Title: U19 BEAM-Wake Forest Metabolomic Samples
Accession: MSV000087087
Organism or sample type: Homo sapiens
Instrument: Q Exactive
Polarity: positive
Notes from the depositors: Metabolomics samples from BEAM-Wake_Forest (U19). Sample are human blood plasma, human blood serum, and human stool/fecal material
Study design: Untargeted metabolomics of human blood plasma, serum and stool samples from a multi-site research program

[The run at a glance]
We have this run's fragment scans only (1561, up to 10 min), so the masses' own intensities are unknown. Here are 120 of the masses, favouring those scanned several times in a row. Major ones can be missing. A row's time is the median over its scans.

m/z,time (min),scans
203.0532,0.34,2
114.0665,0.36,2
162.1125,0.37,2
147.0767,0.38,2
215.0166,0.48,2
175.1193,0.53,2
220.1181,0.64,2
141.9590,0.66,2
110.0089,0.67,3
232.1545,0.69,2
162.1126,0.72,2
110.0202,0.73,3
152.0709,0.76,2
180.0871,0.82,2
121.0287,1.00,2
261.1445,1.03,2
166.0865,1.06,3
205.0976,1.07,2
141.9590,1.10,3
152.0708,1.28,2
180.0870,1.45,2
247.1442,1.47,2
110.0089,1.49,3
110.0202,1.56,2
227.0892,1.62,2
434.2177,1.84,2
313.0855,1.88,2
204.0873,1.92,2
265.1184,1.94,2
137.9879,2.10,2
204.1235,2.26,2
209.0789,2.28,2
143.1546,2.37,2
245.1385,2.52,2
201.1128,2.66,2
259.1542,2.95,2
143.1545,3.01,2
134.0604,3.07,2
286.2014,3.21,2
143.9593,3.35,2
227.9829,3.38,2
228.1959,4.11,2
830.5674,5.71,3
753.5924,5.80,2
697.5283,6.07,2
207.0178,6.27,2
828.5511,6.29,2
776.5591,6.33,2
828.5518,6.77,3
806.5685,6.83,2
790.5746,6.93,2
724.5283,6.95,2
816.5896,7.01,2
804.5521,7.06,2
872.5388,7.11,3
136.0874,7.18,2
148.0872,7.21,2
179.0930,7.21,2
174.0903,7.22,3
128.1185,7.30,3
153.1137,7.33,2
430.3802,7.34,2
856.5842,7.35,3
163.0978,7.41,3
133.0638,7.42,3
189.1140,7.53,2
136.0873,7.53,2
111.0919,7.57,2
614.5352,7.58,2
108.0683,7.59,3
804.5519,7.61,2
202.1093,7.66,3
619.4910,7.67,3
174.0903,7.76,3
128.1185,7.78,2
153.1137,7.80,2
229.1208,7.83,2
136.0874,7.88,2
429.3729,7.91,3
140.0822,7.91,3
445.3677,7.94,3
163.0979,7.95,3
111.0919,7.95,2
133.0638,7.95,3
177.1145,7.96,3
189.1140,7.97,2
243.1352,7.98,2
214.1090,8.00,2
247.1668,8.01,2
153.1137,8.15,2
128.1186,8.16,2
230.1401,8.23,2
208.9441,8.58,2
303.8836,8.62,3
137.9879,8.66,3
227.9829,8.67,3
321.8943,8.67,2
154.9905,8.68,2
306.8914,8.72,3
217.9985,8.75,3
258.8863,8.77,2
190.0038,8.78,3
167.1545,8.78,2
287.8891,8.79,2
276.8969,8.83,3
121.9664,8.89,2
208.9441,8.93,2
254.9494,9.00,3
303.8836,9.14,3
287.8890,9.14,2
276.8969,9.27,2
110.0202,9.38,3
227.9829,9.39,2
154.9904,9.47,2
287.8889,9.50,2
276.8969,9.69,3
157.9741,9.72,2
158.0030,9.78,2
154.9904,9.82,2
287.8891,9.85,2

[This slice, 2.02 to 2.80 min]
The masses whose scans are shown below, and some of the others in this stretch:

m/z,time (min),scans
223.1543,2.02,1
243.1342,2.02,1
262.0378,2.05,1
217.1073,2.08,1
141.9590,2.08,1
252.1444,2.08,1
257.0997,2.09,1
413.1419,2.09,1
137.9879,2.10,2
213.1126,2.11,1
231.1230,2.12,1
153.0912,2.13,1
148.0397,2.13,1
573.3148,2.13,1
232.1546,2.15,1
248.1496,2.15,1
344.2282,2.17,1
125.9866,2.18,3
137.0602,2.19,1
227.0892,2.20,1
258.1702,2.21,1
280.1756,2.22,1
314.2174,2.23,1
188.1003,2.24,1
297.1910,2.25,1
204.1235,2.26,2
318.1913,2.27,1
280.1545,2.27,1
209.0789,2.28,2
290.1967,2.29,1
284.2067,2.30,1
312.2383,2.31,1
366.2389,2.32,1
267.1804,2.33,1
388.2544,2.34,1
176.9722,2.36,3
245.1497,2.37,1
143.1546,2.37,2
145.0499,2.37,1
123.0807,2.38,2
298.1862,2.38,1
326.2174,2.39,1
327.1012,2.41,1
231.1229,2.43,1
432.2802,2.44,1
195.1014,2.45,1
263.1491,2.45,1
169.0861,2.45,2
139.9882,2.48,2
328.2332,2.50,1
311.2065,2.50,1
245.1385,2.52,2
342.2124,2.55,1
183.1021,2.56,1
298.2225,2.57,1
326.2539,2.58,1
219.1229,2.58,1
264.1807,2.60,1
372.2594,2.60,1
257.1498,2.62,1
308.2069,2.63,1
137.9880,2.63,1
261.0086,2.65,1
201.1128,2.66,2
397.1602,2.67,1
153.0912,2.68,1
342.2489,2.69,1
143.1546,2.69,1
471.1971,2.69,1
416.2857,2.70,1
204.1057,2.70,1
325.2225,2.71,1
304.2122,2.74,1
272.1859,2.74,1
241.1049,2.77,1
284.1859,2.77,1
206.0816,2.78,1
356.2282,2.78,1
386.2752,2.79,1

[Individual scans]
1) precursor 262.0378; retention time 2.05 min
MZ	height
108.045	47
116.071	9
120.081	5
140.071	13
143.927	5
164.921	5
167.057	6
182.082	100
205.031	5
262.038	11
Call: Peaks explained: 182.082 C9H12NO3+, 140.071 C7H10NO2+, 116.071 C5H10NO2+, 108.045 C6H6NO+. C9H12NO6S+; most likely C9H11NO6S as [M+H]+. No structure assigned. (p = 0.98). Class: Organic sulfuric acids and derivatives.
Candidates for C9H11NO6S [M+H]+, with the chance of each:
(4-acetamido-2-methoxyphenyl) hydrogen sulfate, COc1cc(NC(C)=O)ccc1OS(=O)(=O)O: 44%
COc1ccc(NC(C)=O)cc1OS(=O)(=O)O (in silico): 8%
none of these: 48%

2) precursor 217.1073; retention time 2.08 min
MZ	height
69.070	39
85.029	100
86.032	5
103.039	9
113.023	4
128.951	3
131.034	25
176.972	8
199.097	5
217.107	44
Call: Ion formula probably C10H17O5+. (p = 0.82)

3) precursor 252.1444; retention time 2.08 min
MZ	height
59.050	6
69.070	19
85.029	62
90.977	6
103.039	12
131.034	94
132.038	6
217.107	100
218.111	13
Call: Peaks explained: 217.107 C10H17O5+, 131.034 C5H7O4+, 85.029 C4H5O2+. C10H22NO6+; most likely C10H18O6 as [M+NH4]+. No structure assigned. (p = 0.99)

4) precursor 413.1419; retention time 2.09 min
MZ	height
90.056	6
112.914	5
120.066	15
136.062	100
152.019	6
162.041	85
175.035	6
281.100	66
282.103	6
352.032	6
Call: Formula C15H20N6O8, ion [M+H]+. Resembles N6-Threonylcarbamoyladenosine (C(=O)(Nc1ncnc2c1ncn2C1OC(CO)C(O)C1O)NC(C(=O)O)C(C)O) but not peak for peak; possibly an isomer.

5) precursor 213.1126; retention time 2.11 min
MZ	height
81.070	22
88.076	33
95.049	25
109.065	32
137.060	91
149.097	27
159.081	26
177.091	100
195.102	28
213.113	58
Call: Assigned product ions: 195.102 C11H15O3+, 177.091 C11H13O2+, 137.060 C8H9O2+, 109.065 C7H9O+. Ion formula C11H17O4+; adduct and structure open. (p = 1.00)

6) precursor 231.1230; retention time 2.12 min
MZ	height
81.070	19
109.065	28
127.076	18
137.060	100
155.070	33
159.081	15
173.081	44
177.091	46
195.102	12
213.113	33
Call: Assigned ions: 213.113 C11H17O4+, 177.091 C11H13O2+, 173.081 C8H13O4+, 155.070 C8H11O3+, 137.060 C8H9O2+, 109.065 C7H9O+. C11H19O5+; most likely C11H18O5 as [M+H]+. No structure assigned. (p = 0.85)

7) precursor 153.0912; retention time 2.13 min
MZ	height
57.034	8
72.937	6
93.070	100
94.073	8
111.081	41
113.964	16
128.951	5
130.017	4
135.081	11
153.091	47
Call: Fragment formulas: 135.081 C9H11O+, 111.081 C7H11O+, 93.070 C7H9+. Ion formula C9H13O2+; adduct and structure open. (p = 0.99)

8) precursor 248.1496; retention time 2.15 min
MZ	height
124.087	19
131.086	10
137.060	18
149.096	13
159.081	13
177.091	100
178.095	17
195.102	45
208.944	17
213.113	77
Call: Elutes with scan 6, and the two masses fit one molecule, C11H18O5, as [M+H]+ there and [M+NH4]+ here. So this ion is probably C11H22NO5+.

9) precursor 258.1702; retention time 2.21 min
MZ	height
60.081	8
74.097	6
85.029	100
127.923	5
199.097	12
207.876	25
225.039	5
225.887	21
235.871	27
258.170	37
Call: Assigned product ions: 199.097 C10H15O4+, 85.029 C4H5O2+. acylcarnitine; CAR 6:1; C13H23NO4; [M+H]+.

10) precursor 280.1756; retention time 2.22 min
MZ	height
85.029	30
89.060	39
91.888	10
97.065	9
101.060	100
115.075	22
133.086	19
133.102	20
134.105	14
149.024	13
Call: Fragment formulas: 101.060 C5H9O2+, 89.060 C4H9O2+, 85.029 C4H5O2+. Ion formula probably C12H26NO6+. (p = 0.90)

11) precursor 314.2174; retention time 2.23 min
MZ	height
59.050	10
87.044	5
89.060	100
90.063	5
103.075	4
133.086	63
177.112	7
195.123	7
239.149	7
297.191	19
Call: Fragments: 133.086 C6H13O3+, 89.060 C4H9O2+. C13H32NO7+; most likely C13H28O7 as [M+NH4]+. No structure assigned. (p = 1.00) Class: Organooxygen compounds.

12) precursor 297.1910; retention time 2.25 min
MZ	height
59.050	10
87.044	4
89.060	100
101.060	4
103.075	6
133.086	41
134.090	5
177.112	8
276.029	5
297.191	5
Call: Elutes with scan 11, and together they fit one molecule, C13H28O7, as [M+NH4]+ there and [M+H]+ here. The ion is then C13H29O7+.

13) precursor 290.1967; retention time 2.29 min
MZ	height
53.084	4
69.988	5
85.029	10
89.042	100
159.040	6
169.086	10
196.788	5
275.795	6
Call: Ion formula probably C14H28NO5+. This scan alone may not settle the call. Some main peaks are unassigned, so the spectrum may be mixed.

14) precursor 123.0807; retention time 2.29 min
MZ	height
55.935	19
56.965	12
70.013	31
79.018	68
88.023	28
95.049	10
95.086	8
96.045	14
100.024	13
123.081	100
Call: Mass differences fit CO to 95.086, C2H4 to 95.049. Assigned ions: 95.086 C7H11+, 95.049 C6H7O+, 79.018 C5H3O+. C8H11O+; most likely C8H10O as [M+H]+. No structure assigned.

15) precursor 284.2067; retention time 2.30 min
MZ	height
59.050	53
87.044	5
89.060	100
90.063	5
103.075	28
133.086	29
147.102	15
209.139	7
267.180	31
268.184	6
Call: C12H30NO6+; most likely C12H26O6 as [M+NH4]+. No structure assigned. (p = 1.00).
Candidates for C12H26O6 [M+NH4]+, with the chance of each:
CC(CO)OCC(C)OCCOCCOCCO (in silico): 5%
CC(O)COC(C)COCCOCCOCCO (in silico): 5%
COCCOCCOCCOCCOC(C)CO: 3%
none of these: 87%

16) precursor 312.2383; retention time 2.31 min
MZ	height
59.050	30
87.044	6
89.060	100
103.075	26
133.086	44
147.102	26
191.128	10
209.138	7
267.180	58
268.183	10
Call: Mass differences fit C2H7N to 267.180. Ion formula probably C14H34NO6+. This spectrum alone may not be enough to confirm it. (p = 0.70)

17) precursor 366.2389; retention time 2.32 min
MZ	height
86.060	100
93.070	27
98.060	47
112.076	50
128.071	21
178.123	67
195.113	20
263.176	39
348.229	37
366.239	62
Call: Assigned ions: 178.123 C11H16NO+, 112.076 C6H10NO+, 98.060 C5H8NO+, 86.060 C4H8NO+. C19H32N3O4+; most likely C19H31N3O4 as [M+H]+. No structure assigned. (p = 0.70) Class: Pyrrolidines.

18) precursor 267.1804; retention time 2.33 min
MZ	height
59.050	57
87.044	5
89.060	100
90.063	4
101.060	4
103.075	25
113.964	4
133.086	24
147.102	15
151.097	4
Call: Appears at about the same time as scan 15, and the two masses fit one molecule, C12H26O6, as [M+NH4]+ there and [M+H]+ here. The ion is then C12H27O6+.
Candidates for C12H26O6 [M+H]+, with the chance of each:
CC(O)COCCOCCOCCOCC(C)O: 8%
CC(CO)OCCOCCOCCOC(C)CO: 5%
OCCCOCCOCCOCCOCCCO: 5%
CC(CO)OCC(C)OCCOCCOCCO (in silico): 4%
CC(O)COC(C)COCCOCCOCCO (in silico): 3%
none of these: 75%

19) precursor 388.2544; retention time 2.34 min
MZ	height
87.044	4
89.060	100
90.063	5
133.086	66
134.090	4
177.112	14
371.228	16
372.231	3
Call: Mass differences fit NH3 to 371.228. Fragment formulas: 133.086 C6H13O3+, 89.060 C4H9O2+. [M+NH4]+ of C16H34O9, probably Octaethylene glycol, OCCOCCOCCOCCOCCOCCOCCOCCO. (p = 0.74). Class: Organooxygen compounds.
Candidates for C16H34O9 [M+NH4]+, with the chance of each:
Octaethylene glycol, OCCOCCOCCOCCOCCOCCOCCOCCO: 74%
none of these: 26%

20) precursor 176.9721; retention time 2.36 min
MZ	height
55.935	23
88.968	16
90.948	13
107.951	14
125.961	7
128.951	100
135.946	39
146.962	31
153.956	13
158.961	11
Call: Likely inorganic or metal-containing ion. (p = 0.80)

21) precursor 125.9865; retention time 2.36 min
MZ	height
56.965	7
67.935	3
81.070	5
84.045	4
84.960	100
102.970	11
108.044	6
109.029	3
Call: Reads as calcium adduct ion (CaC3H4NO2+). (p = 0.65)

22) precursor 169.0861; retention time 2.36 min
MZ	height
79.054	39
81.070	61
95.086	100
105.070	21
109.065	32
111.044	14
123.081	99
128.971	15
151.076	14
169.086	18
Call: Assigned product ions: 123.081 C8H11O+, 95.086 C7H11+. Level 3: related to the [M+H]+ ion of Terrein, CCCC1CC(=O)C(=O)C1=O, with +CH2 (+14.0157 Da). Likely C9H12O3, observed as [M+H]+. Treat the relationship as a lead only.

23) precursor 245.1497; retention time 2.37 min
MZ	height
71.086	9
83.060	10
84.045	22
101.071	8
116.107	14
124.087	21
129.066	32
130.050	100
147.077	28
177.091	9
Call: Mass differences fit C5H7NO3 to 116.107. Assigned product ions: 147.077 C5H11N2O3+, 130.050 C5H8NO3+, 129.066 C5H9N2O2+, 84.045 C4H6NO+. [M+H]+ of C11H20N2O4, probably hexanoylglutamine, CCCCCC(=O)NC(CCC(N)=O)C(=O)O. (p = 0.74). Class: Carboxylic acids and derivatives.
Candidates for C11H20N2O4 [M+H]+, with the chance of each:
hexanoylglutamine, CCCCCC(=O)NC(CCC(N)=O)C(=O)O: 74%
none of these: 26%

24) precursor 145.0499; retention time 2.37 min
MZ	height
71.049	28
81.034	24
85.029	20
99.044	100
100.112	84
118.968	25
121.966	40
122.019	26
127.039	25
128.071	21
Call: Mass differences fit H2O to 127.039, CH2O2 to 99.044, CH2O2 + H2O to 81.034, C2H2O3 to 71.049. Assigned product ions: 127.039 C6H7O3+, 99.044 C5H7O2+, 81.034 C5H5O+, 71.049 C4H7O+. Ion formula C6H9O4+; adduct and structure open.

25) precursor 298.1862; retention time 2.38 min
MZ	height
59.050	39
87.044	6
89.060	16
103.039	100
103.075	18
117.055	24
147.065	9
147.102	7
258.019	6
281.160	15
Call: Assigned product ions: 103.039 C4H7O3+, 59.050 C3H7O+. C12H28NO7+; most likely C12H24O7 as [M+NH4]+. No structure assigned. (p = 1.00). Class: Carboxylic acids and derivatives.
Candidates for C12H24O7 [M+NH4]+, with the chance of each:
COCCOCCOCCOCCOCC(=O)OC: 25%
COCCOCCOCCOCC(=O)OCCOC (in silico): 7%
none of these: 68%

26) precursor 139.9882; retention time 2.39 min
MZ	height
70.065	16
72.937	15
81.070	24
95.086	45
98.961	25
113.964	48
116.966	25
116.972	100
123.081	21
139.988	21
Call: Likely inorganic or metal-containing ion. (p = 0.65)

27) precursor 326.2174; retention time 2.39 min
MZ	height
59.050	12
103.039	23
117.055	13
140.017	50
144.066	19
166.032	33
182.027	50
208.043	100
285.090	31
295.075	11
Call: Ion formula probably C14H32NO7+. This scan alone may not settle the call. Some main peaks are unassigned, so the spectrum may be mixed.

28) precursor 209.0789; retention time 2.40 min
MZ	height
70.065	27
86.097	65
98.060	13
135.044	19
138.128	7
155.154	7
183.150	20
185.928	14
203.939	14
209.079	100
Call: Fragments with one fitting formula: 98.060 C5H8NO+, 70.065 C4H8N+. Often a marker: 70.065 (proline immonium); isomers are possible.

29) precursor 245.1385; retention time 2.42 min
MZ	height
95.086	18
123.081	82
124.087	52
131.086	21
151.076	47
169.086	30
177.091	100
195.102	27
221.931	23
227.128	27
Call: Assigned ions: 177.091 C11H13O2+, 151.076 C9H11O2+, 123.081 C8H11O+. Ion formula C12H21O5+; adduct and structure open. (p = 0.99)

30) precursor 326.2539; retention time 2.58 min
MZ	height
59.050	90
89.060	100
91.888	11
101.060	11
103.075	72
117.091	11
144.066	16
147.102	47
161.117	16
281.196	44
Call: Mass differences fit C2H7N to 281.196. Assigned ions: 281.196 C13H29O6+, 161.117 C8H17O3+, 147.102 C7H15O3+, 103.075 C5H11O2+, 89.060 C4H9O2+, 59.050 C3H7O+. Ion formula probably C15H36NO6+. (p = 0.62)

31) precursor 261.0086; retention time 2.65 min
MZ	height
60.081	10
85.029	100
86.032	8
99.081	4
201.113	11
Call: Fragments with one fitting formula: 60.081 C3H10N+.

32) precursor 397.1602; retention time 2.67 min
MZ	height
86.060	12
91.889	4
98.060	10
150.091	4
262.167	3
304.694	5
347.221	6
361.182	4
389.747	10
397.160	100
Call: Fragments with one fitting formula: 150.091 C9H12NO+, 98.060 C5H8NO+, 86.060 C4H8NO+.

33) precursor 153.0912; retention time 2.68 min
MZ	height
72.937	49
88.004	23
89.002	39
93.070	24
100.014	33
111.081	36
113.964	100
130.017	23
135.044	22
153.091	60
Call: Mass differences fit C2H2O to 111.081, C2H4O2 to 93.070. Peaks explained: 111.081 C7H11O+, 93.070 C7H9+. Ion formula probably C9H13O2+. Some main peaks are unassigned, so the spectrum may be mixed.

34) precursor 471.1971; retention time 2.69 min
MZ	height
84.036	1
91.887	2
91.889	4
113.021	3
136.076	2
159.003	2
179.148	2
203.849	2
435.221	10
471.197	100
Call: Mass differences fit HCl to 435.221. Fragments with one fitting formula: 136.076 C8H10NO+. Often a marker: 136.076 (tyrosine immonium); isomers are possible.

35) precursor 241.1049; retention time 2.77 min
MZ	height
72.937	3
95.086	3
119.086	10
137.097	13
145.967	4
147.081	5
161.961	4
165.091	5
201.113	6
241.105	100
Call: Tentatively 4-hydroxydecanedioic acid, O=C(O)CCCCCC(O)CCC(=O)O or a related isomer (C10H18O5, [M+Na]+). (p = 0.64) Class: Hydroxy acids and derivatives. Another ion of the same compound would help confirm this.

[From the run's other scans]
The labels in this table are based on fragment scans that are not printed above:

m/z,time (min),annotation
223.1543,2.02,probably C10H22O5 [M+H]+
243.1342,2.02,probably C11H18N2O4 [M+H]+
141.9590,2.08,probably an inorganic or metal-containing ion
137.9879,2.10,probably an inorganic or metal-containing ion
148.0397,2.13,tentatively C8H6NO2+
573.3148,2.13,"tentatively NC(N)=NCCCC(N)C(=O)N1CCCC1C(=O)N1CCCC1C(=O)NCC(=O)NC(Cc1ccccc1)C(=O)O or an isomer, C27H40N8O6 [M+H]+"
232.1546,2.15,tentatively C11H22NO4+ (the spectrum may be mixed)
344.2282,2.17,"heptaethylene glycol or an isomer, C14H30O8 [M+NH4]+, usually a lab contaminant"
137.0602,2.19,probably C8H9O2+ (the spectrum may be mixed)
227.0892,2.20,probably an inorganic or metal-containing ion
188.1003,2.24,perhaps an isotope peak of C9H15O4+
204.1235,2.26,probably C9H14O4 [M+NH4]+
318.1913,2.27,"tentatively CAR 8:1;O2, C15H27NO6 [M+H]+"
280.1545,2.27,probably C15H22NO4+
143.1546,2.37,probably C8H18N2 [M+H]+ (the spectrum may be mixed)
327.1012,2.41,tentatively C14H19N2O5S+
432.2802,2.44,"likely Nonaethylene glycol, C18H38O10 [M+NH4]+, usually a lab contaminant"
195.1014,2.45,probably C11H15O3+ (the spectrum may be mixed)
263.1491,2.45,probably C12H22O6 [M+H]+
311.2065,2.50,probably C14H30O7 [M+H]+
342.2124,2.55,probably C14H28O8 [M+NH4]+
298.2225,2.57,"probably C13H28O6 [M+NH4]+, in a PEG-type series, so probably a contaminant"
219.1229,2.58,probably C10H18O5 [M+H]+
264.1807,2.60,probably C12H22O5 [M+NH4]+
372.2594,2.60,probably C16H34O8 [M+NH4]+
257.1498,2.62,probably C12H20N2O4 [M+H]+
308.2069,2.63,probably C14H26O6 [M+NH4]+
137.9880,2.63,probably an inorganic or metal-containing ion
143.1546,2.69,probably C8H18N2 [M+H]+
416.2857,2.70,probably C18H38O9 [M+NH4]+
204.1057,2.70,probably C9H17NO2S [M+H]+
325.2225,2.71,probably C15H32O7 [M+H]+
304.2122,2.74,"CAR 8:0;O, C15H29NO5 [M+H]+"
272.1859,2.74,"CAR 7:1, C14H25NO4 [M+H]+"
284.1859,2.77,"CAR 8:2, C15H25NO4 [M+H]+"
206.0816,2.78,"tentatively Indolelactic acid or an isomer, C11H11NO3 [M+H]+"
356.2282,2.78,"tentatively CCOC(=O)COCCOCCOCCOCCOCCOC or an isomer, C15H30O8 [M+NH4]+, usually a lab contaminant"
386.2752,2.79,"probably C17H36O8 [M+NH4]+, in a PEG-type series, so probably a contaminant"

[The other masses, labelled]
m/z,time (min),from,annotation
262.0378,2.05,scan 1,probably C9H11NO6S [M+H]+
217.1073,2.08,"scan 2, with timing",probably [M+H-H2O]+ of the molecule that gives 252.1444 (C10H18O6)
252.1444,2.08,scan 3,probably C10H18O6 [M+NH4]+
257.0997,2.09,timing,probably [M+Na]+ of the molecule that gives 252.1444 (C10H18O6)
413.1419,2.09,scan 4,"tentatively N6-Threonylcarbamoyladenosine or an isomer, C15H20N6O8 [M+H]+"
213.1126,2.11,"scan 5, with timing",probably [M+H-H2O]+ of the molecule that gives 231.1230 (C11H18O5)
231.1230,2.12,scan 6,probably C11H18O5 [M+H]+
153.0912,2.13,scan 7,C9H13O2+
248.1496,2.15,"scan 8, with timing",probably [M+NH4]+ of the molecule that gives 231.1230 (C11H18O5)
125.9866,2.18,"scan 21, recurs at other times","probably a calcium adduct ion (perhaps background, or a peak's tail)"
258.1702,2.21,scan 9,"CAR 6:1, C13H23NO4 [M+H]+"
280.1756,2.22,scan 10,tentatively C12H26NO6+
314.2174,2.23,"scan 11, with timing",probably [M+NH4]+ of the molecule that gives 297.1910 (C13H28O7)
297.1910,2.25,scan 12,probably C13H28O7 [M+H]+
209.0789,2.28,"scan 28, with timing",probably [M+Na]+ of the molecule that gives 204.1235 (C9H14O4)
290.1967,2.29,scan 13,tentatively C14H28NO5+ (the spectrum may be mixed)
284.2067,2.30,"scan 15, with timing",probably [M+NH4]+ of the molecule that gives 267.1804 (C12H26O6)
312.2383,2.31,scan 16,tentatively C14H34NO6+
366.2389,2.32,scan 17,probably C19H31N3O4 [M+H]+
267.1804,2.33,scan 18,probably C12H26O6 [M+H]+
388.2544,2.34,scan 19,"likely Octaethylene glycol, C16H34O9 [M+NH4]+, usually a lab contaminant"
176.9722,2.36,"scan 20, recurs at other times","probably an inorganic or metal-containing ion (perhaps background, or a peak's tail)"
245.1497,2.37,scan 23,"likely hexanoylglutamine, C11H20N2O4 [M+H]+"
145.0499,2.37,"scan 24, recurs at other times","probably C6H9O4+ (perhaps background, or a peak's tail)"
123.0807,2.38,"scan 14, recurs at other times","probably C8H10O [M+H]+ (perhaps background, or a peak's tail)"
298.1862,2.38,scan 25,probably C12H24O7 [M+NH4]+
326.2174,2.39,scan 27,tentatively C14H32NO7+ (the spectrum may be mixed)
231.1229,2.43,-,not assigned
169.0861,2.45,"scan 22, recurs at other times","probably C9H12O3 [M+H]+ (perhaps background, or a peak's tail)"
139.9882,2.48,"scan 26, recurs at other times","probably an inorganic or metal-containing ion (perhaps background, or a peak's tail)"
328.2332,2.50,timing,probably [M+NH4]+ of the molecule that gives 311.2065 (C14H30O7)
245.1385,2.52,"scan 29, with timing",probably [M+H-H2O]+ of the molecule that gives 263.1491 (C12H22O6)
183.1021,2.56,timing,probably [M+H-2H2O]+ of the molecule that gives 219.1229 (C10H18O5)
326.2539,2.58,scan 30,tentatively C15H36NO6+
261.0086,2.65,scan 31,not assigned
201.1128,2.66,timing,probably [M+H-H2O]+ of the molecule that gives 219.1229 (C10H18O5)
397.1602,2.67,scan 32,not assigned
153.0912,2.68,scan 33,tentatively C9H13O2+ (the spectrum may be mixed)
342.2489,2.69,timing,probably [M+NH4]+ of the molecule that gives 325.2225 (C15H32O7)
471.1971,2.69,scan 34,not assigned
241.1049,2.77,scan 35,"tentatively 4-hydroxydecanedioic acid or an isomer, C10H18O5 [M+Na]+"

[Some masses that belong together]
- At 2.08 min, 3 masses probably come from one molecule, C10H18O6: 252.1444 [M+NH4]+, 257.0997 [M+Na]+ and 217.1073 [M+H-H2O]+.
- At 2.12 min, 3 masses probably come from one molecule, C11H18O5: 231.1230 [M+H]+, 248.1496 [M+NH4]+ and 213.1126 [M+H-H2O]+.
- At 2.25 min, 2 masses probably come from one molecule, C13H28O7: 297.1910 [M+H]+ and 314.2174 [M+NH4]+.
- At 2.26 min, 2 masses probably come from one molecule, C9H14O4: 204.1235 [M+NH4]+ and 209.0789 [M+Na]+.
- At 2.33 min, 2 masses probably come from one molecule, C12H26O6: 267.1804 [M+H]+ and 284.2067 [M+NH4]+.
- At 2.45 min, 2 masses probably come from one molecule, C12H22O6: 263.1491 [M+H]+ and 245.1385 [M+H-H2O]+.
- At 2.50 min, 2 masses probably come from one molecule, C14H30O7: 311.2065 [M+H]+ and 328.2332 [M+NH4]+.
- At 2.58 min, 3 masses probably come from one molecule, C10H18O5: 219.1229 [M+H]+, 201.1128 [M+H-H2O]+ and 183.1021 [M+H-2H2O]+.
- At 2.71 min, 2 masses probably come from one molecule, C15H32O7: 325.2225 [M+H]+ and 342.2489 [M+NH4]+.